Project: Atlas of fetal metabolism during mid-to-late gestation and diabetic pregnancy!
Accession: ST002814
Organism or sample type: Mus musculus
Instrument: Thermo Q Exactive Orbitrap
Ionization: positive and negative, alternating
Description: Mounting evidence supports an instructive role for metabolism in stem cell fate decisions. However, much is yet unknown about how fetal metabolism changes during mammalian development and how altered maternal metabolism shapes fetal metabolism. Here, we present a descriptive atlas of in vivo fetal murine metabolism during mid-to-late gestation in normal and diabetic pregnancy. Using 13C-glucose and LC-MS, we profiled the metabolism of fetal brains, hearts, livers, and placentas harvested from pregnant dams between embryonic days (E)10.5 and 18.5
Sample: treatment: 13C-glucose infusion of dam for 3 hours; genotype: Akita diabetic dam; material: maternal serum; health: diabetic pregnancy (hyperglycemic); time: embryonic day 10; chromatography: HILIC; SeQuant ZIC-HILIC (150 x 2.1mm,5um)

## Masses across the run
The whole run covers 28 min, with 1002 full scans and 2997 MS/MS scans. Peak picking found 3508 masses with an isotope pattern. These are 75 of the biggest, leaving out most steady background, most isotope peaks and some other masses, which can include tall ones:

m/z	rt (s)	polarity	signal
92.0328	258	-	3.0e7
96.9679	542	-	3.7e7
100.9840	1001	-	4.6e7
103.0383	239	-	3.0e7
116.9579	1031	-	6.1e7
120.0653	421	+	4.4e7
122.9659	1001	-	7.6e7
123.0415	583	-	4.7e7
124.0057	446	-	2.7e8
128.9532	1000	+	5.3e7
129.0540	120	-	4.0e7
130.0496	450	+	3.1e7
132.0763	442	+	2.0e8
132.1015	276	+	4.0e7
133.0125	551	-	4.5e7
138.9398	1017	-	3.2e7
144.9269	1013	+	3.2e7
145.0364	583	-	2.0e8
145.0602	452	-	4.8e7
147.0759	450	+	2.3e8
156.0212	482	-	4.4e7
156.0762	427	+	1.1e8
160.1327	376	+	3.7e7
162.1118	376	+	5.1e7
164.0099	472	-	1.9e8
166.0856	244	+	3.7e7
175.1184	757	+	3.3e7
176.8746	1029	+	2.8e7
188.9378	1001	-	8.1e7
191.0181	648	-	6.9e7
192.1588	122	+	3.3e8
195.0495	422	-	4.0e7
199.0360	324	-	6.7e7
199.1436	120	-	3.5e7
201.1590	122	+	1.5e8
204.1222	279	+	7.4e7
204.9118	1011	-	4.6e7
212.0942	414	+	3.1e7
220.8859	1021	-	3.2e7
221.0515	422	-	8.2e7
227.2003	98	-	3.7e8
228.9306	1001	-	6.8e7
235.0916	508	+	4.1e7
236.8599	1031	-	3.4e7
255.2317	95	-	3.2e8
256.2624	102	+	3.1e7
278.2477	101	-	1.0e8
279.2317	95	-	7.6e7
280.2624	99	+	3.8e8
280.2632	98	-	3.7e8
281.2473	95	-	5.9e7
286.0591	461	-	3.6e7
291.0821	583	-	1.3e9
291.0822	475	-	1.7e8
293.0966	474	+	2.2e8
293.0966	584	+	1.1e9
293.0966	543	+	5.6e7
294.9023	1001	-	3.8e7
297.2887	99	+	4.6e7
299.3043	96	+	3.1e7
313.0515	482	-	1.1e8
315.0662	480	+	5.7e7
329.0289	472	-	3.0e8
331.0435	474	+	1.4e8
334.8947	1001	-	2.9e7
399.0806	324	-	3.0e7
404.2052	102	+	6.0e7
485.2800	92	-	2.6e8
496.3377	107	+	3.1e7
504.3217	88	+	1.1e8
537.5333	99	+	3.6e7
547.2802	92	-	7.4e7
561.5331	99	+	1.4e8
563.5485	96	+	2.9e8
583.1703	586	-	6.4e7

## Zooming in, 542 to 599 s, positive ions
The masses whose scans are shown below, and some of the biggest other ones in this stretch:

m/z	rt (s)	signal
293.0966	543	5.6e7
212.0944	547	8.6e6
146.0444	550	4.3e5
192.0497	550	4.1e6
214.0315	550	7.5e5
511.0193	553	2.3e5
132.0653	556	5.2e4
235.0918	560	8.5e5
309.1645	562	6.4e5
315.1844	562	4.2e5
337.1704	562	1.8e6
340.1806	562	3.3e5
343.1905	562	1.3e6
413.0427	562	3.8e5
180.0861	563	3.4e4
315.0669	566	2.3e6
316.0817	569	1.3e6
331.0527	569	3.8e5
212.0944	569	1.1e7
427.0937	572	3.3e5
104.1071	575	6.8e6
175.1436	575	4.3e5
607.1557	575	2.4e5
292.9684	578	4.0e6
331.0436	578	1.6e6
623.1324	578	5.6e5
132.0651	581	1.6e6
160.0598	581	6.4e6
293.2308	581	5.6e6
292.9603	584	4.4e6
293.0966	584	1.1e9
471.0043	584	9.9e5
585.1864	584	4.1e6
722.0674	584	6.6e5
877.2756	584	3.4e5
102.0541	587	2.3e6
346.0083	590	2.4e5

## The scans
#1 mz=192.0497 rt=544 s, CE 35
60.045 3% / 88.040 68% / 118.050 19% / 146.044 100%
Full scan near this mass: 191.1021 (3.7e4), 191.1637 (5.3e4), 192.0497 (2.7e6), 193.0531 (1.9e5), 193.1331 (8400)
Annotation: [M+H]+ of C6H9NO6, probably Nitrilotriacetic acid, O=C(O)CN(CC(=O)O)CC(=O)O. Estimated probability 0.88.
Structure candidates for C6H9NO6 [M+H]+, most likely first:
0.88 Nitrilotriacetic acid, O=C(O)CN(CC(=O)O)CC(=O)O
0.12 not listed
Fragment ions:
88.040 = C3H6NO2+
118.050 = C4H8NO3+ loss of C2H2O3
146.044 = C5H8NO4+ loss of CH2O2

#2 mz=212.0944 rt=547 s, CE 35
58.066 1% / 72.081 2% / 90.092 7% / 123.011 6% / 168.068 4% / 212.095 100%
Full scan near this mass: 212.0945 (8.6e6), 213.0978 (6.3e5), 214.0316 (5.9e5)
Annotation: The ion is C7H18NO4S+. Estimated probability 1.00.
Fragment ions:
58.066 = C3H8N+
72.081 = C4H10N+
90.092 = C4H12NO+
123.011 = C3H7O3S+ loss of C4H11NO
168.068 = C5H14NO3S+ loss of C2H4O
212.095 = C7H18NO4S+ (precursor)

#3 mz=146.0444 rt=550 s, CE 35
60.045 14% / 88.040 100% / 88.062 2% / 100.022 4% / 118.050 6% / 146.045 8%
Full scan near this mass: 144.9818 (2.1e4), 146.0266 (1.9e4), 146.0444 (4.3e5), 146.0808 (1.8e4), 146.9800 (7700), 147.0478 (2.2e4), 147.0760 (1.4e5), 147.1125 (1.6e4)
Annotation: Elutes with scan 1, which has this ion among its fragments, so it may be a piece broken off in the ion source. Going by this scan only: The ion is C5H8NO4+. Estimated probability 0.95.
Structure candidates for C5H7NO4 [M+H]+, most likely first:
0.14 2-(2,3-dioxopropylamino)acetic acid, O=CC(=O)CNCC(=O)O
0.05 1,3,6-dioxazocane-4,8-dione, O=C1CNCC(=O)OCO1
0.81 not listed
Fragment ions:
60.045 = C2H6NO+ loss of C3H2O3
88.040 = C3H6NO2+ loss of C2H2O2
118.050 = C4H8NO3+ loss of CO
146.045 = C5H8NO4+ (precursor)

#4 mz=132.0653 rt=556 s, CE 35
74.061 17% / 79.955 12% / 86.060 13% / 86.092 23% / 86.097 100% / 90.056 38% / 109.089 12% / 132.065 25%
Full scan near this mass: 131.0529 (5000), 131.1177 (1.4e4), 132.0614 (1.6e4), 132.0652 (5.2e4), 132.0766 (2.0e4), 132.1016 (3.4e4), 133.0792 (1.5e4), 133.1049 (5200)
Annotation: The ion is C5H10NO3+. May be an in-source fragment. Much of the strong signal is not assigned to this ion. The spectrum may be mixed.

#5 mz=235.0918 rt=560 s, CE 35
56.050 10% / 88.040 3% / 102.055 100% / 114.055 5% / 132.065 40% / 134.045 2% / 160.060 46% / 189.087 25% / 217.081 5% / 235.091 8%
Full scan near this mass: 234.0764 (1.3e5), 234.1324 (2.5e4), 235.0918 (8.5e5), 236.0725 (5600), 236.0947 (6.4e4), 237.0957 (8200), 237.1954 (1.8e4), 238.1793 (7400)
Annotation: [M+H]+ of C8H14N2O6, probably Ethylenediaminetriacetic acid, O=C(O)CNCCN(CC(=O)O)CC(=O)O. Estimated probability 0.71.
Structure candidates for C8H14N2O6 [M+H]+, most likely first:
0.71 Ethylenediaminetriacetic acid, O=C(O)CNCCN(CC(=O)O)CC(=O)O
0.29 not listed
Fragment ions:
56.050 = C3H6N+
102.055 = C4H8NO2+ (piece *CCNCC(=O)O)
114.055 = C5H8NO2+
132.065 = C5H10NO3+
160.060 = C6H10NO4+ (piece *CCN(CC(=O)O)CC(=O)O)
189.087 = C7H13N2O4+ loss of CH2O2
217.081 = C8H13N2O5+ loss of H2O
235.091 = C8H15N2O6+ (precursor)

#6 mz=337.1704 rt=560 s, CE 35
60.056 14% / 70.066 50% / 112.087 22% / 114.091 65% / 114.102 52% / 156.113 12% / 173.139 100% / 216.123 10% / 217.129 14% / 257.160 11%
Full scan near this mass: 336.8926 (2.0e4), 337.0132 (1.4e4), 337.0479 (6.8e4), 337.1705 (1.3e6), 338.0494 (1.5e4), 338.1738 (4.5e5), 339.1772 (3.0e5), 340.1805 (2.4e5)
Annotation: Fragments with one fitting formula: 156.113 C7H14N3O+, 70.066 C4H8N+. Commonly read as 70.066 (proline immonium), though other structures fit.

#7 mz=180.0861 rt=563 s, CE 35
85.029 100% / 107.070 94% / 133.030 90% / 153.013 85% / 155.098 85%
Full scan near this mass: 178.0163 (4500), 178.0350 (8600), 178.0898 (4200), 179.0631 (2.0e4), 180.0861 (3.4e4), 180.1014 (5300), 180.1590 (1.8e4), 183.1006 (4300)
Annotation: Tentative composition C6H14NO5+. Much of the strong signal is not assigned to this ion.

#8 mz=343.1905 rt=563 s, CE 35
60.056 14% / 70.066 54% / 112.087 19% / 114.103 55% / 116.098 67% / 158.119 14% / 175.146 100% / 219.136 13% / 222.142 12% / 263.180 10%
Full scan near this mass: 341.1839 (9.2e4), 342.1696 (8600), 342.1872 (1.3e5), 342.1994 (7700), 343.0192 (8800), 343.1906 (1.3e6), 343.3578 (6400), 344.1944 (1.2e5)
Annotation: Fragments with one fitting formula: 70.066 C4H8N+. Commonly read as 70.066 (proline immonium), though other structures fit.

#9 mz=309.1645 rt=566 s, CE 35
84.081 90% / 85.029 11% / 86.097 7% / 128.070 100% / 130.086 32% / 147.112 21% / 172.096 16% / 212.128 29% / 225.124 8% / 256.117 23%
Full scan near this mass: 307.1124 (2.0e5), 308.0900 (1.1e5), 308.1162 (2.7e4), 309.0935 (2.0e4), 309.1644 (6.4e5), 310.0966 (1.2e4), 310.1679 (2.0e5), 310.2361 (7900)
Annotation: [M+H]+ of C12H24N2O7; best candidate, uncertain: fructosyl-lysine, NC(CCCCNCC(=O)C(O)C(O)C(O)CO)C(=O)O. Estimated probability 0.52. Likely class: Carboxylic acids and derivatives.
Structure candidates for C12H24N2O7 [M+H]+, most likely first:
0.52 fructosyl-lysine, NC(CCCCNCC(=O)C(O)C(O)C(O)CO)C(=O)O
0.09 NC(CCCCNC(C=O)C(O)C(O)C(O)CO)C(=O)O
0.07 NC(CCCCNC1OC(CO)C(O)C(O)C1O)C(=O)O
0.03 NC(CCCCNC1(CO)OC(CO)C(O)C1O)C(=O)O
0.03 Glucoselysine, NC(CCCCNC1C(O)OC(CO)C(O)C1O)C(=O)O
0.26 not listed
Fragment ions:
84.081 = C5H10N+
85.029 = C4H5O2+
86.097 = C5H12N+
128.070 = C6H10NO2+
130.086 = C6H12NO2+
147.112 = C6H15N2O2+
172.096 = C8H14NO3+
212.128 = C11H18NO3+
225.124 = C11H17N2O3+
256.117 = C12H18NO5+ loss of 2 H2O + NH3

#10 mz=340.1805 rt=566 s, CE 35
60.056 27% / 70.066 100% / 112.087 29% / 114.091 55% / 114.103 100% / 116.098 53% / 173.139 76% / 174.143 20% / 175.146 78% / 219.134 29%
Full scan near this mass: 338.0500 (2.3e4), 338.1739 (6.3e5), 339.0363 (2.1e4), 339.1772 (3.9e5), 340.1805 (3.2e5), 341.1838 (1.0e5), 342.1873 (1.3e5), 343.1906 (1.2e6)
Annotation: Fragments with one fitting formula: 70.066 C4H8N+. Commonly read as 70.066 (proline immonium), though other structures fit.

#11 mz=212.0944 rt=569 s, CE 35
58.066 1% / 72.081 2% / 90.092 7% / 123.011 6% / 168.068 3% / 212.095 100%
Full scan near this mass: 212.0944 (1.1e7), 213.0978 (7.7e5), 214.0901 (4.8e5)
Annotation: The ion is C7H18NO4S+. Estimated probability 1.00. Likely class: Organic sulfonic acids and derivatives.
Fragment ions:
58.066 = C3H8N+
72.081 = C4H10N+
90.092 = C4H12NO+
123.011 = C3H7O3S+ loss of C4H11NO
168.068 = C5H14NO3S+ loss of C2H4O
212.095 = C7H18NO4S+ (precursor)

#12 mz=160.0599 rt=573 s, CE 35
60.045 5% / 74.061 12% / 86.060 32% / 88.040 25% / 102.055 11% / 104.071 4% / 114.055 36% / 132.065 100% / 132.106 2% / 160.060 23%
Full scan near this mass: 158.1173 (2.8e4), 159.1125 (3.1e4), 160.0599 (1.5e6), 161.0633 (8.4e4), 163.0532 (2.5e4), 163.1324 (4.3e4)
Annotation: The ion is C6H10NO4+. Estimated probability 1.00.
Fragment ions:
60.045 = C2H6NO+
74.061 = C3H8NO+ loss of C3H2O3
86.060 = C4H8NO+ loss of C2H2O3
88.040 = C3H6NO2+ loss of C3H4O2
102.055 = C4H8NO2+ loss of C2H2O2
104.071 = C4H10NO2+ loss of C2O2
114.055 = C5H8NO2+ loss of CH2O2
132.065 = C5H10NO3+ loss of CO
160.060 = C6H10NO4+ (precursor)

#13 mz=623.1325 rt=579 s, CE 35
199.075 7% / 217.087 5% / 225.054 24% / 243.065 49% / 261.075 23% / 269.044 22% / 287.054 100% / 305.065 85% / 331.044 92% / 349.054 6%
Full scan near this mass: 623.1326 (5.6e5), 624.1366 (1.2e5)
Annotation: Tentative formulas, best first: C24H32O17P+, score 0.30.

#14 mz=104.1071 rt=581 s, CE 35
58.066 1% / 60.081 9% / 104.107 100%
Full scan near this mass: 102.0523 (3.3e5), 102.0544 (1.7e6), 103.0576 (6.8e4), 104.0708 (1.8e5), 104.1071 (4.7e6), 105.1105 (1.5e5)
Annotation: Tentative composition C5H14NO+. Estimated probability 0.70.
Fragment ions:
58.066 = C3H8N+ loss of C2H6O
60.081 = C3H10N+ loss of C2H4O
104.107 = C5H14NO+ (precursor)

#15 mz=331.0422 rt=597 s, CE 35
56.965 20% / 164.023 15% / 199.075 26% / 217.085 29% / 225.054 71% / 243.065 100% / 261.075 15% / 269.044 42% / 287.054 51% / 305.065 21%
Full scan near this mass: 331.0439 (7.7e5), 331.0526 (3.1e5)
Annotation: Tentative composition C10H12N4O7P+. Another ion of the same compound would help confirm this. Estimated probability 0.66.
Fragment ions:
243.065 = C8H12N4O3P+ loss of C2O4
269.044 = C9H10N4O4P+ loss of CH2O3
287.054 = C9H12N4O5P+ loss of CO2

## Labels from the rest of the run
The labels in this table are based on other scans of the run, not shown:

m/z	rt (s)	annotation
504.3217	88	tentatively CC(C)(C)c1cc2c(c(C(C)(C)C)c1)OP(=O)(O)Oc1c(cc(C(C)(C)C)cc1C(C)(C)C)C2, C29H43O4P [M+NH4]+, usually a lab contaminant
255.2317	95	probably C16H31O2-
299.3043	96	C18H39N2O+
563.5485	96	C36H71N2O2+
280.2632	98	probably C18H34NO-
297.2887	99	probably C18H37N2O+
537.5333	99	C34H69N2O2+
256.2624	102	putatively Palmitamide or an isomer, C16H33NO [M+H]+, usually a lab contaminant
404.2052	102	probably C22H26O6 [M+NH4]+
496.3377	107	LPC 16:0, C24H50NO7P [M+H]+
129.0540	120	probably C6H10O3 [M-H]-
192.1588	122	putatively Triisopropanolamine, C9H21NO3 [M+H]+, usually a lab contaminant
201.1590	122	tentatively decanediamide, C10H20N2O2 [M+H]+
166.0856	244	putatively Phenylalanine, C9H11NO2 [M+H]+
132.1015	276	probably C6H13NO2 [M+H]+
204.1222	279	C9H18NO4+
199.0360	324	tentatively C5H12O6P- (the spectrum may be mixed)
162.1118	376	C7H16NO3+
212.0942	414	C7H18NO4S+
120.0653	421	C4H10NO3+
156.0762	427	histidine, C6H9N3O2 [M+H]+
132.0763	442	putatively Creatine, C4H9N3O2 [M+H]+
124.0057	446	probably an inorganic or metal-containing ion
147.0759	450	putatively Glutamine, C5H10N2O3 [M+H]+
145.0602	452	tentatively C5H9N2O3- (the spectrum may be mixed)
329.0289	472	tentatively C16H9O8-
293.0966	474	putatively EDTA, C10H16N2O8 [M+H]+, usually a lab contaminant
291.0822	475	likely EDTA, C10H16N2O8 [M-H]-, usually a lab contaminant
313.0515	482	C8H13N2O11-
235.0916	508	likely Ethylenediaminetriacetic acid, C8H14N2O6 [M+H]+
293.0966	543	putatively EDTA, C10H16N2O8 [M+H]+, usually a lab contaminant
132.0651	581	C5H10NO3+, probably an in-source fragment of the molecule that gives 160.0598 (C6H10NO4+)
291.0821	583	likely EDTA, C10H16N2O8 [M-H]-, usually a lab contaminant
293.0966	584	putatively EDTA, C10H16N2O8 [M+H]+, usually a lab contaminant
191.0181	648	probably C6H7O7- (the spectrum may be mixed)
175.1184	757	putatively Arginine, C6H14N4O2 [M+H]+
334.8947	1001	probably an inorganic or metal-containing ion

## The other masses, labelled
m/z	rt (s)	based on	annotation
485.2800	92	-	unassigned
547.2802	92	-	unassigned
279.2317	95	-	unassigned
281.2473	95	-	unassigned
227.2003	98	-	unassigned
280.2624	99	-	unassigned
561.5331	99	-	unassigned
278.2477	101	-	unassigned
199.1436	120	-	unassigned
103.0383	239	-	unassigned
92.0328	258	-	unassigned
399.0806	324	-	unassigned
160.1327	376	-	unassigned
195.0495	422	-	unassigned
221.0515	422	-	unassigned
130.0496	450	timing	probably [M+H-NH3]+ of the molecule that gives 147.0759 (putatively Glutamine)
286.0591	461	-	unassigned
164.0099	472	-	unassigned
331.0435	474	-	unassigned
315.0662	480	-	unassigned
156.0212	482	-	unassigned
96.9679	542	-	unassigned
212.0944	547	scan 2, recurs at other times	C7H18NO4S+ (perhaps background, or a peak's tail)
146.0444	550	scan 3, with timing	C5H8NO4+, probably an in-source fragment of the molecule that gives 192.0497 (likely Nitrilotriacetic acid), usually a lab contaminant
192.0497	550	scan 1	likely Nitrilotriacetic acid, C6H9NO6 [M+H]+, usually a lab contaminant
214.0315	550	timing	probably [M+Na]+ of the molecule that gives 192.0497 (likely Nitrilotriacetic acid), usually a lab contaminant
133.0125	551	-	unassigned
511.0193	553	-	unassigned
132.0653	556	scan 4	probably C5H10NO3+ (the spectrum may be mixed)
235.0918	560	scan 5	likely Ethylenediaminetriacetic acid, C8H14N2O6 [M+H]+
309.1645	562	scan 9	tentatively fructosyl-lysine, C12H24N2O7 [M+H]+
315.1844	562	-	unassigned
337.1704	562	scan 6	unassigned
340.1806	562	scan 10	unassigned
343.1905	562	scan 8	unassigned
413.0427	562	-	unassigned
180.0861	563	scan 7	tentatively C6H14NO5+ (the spectrum may be mixed)
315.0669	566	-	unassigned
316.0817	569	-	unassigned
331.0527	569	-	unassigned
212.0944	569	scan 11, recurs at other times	C7H18NO4S+ (perhaps background, or a peak's tail)
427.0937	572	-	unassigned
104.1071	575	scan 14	tentatively C5H14NO+
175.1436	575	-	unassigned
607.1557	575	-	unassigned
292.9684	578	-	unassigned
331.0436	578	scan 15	tentatively C10H12N4O7P+
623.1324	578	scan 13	unassigned
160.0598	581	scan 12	C6H10NO4+
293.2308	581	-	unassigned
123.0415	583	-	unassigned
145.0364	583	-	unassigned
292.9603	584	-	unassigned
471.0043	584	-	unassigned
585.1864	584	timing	probably [2M+H]+ of the molecule that gives 293.0966 (putatively EDTA), usually a lab contaminant
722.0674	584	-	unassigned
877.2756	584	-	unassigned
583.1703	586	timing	probably [2M-H]- of the molecule that gives 291.0821 (likely EDTA), usually a lab contaminant
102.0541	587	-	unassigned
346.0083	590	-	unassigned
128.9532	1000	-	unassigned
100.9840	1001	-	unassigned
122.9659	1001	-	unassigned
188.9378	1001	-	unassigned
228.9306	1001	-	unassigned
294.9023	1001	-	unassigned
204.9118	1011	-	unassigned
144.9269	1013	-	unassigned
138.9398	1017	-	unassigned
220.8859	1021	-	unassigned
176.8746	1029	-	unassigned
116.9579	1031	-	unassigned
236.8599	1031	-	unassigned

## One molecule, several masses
- At 450 s, 2 masses probably come from one molecule, putatively Glutamine (C5H10N2O3): 147.0759 [M+H]+ and 130.0496 [M+H-NH3]+.
- At 550 s, 3 masses probably come from one molecule, likely Nitrilotriacetic acid (C6H9NO6), usually a lab contaminant: 192.0497 [M+H]+, 214.0315 [M+Na]+ and 146.0444 fragment.
- At 583 s, 2 masses probably come from one molecule, likely EDTA (C10H16N2O8), usually a lab contaminant: 291.0821 [M-H]- and 583.1703 [2M-H]-.
- At 584 s, 2 masses probably come from one molecule, putatively EDTA (C10H16N2O8), usually a lab contaminant: 293.0966 [M+H]+ and 585.1864 [2M+H]+.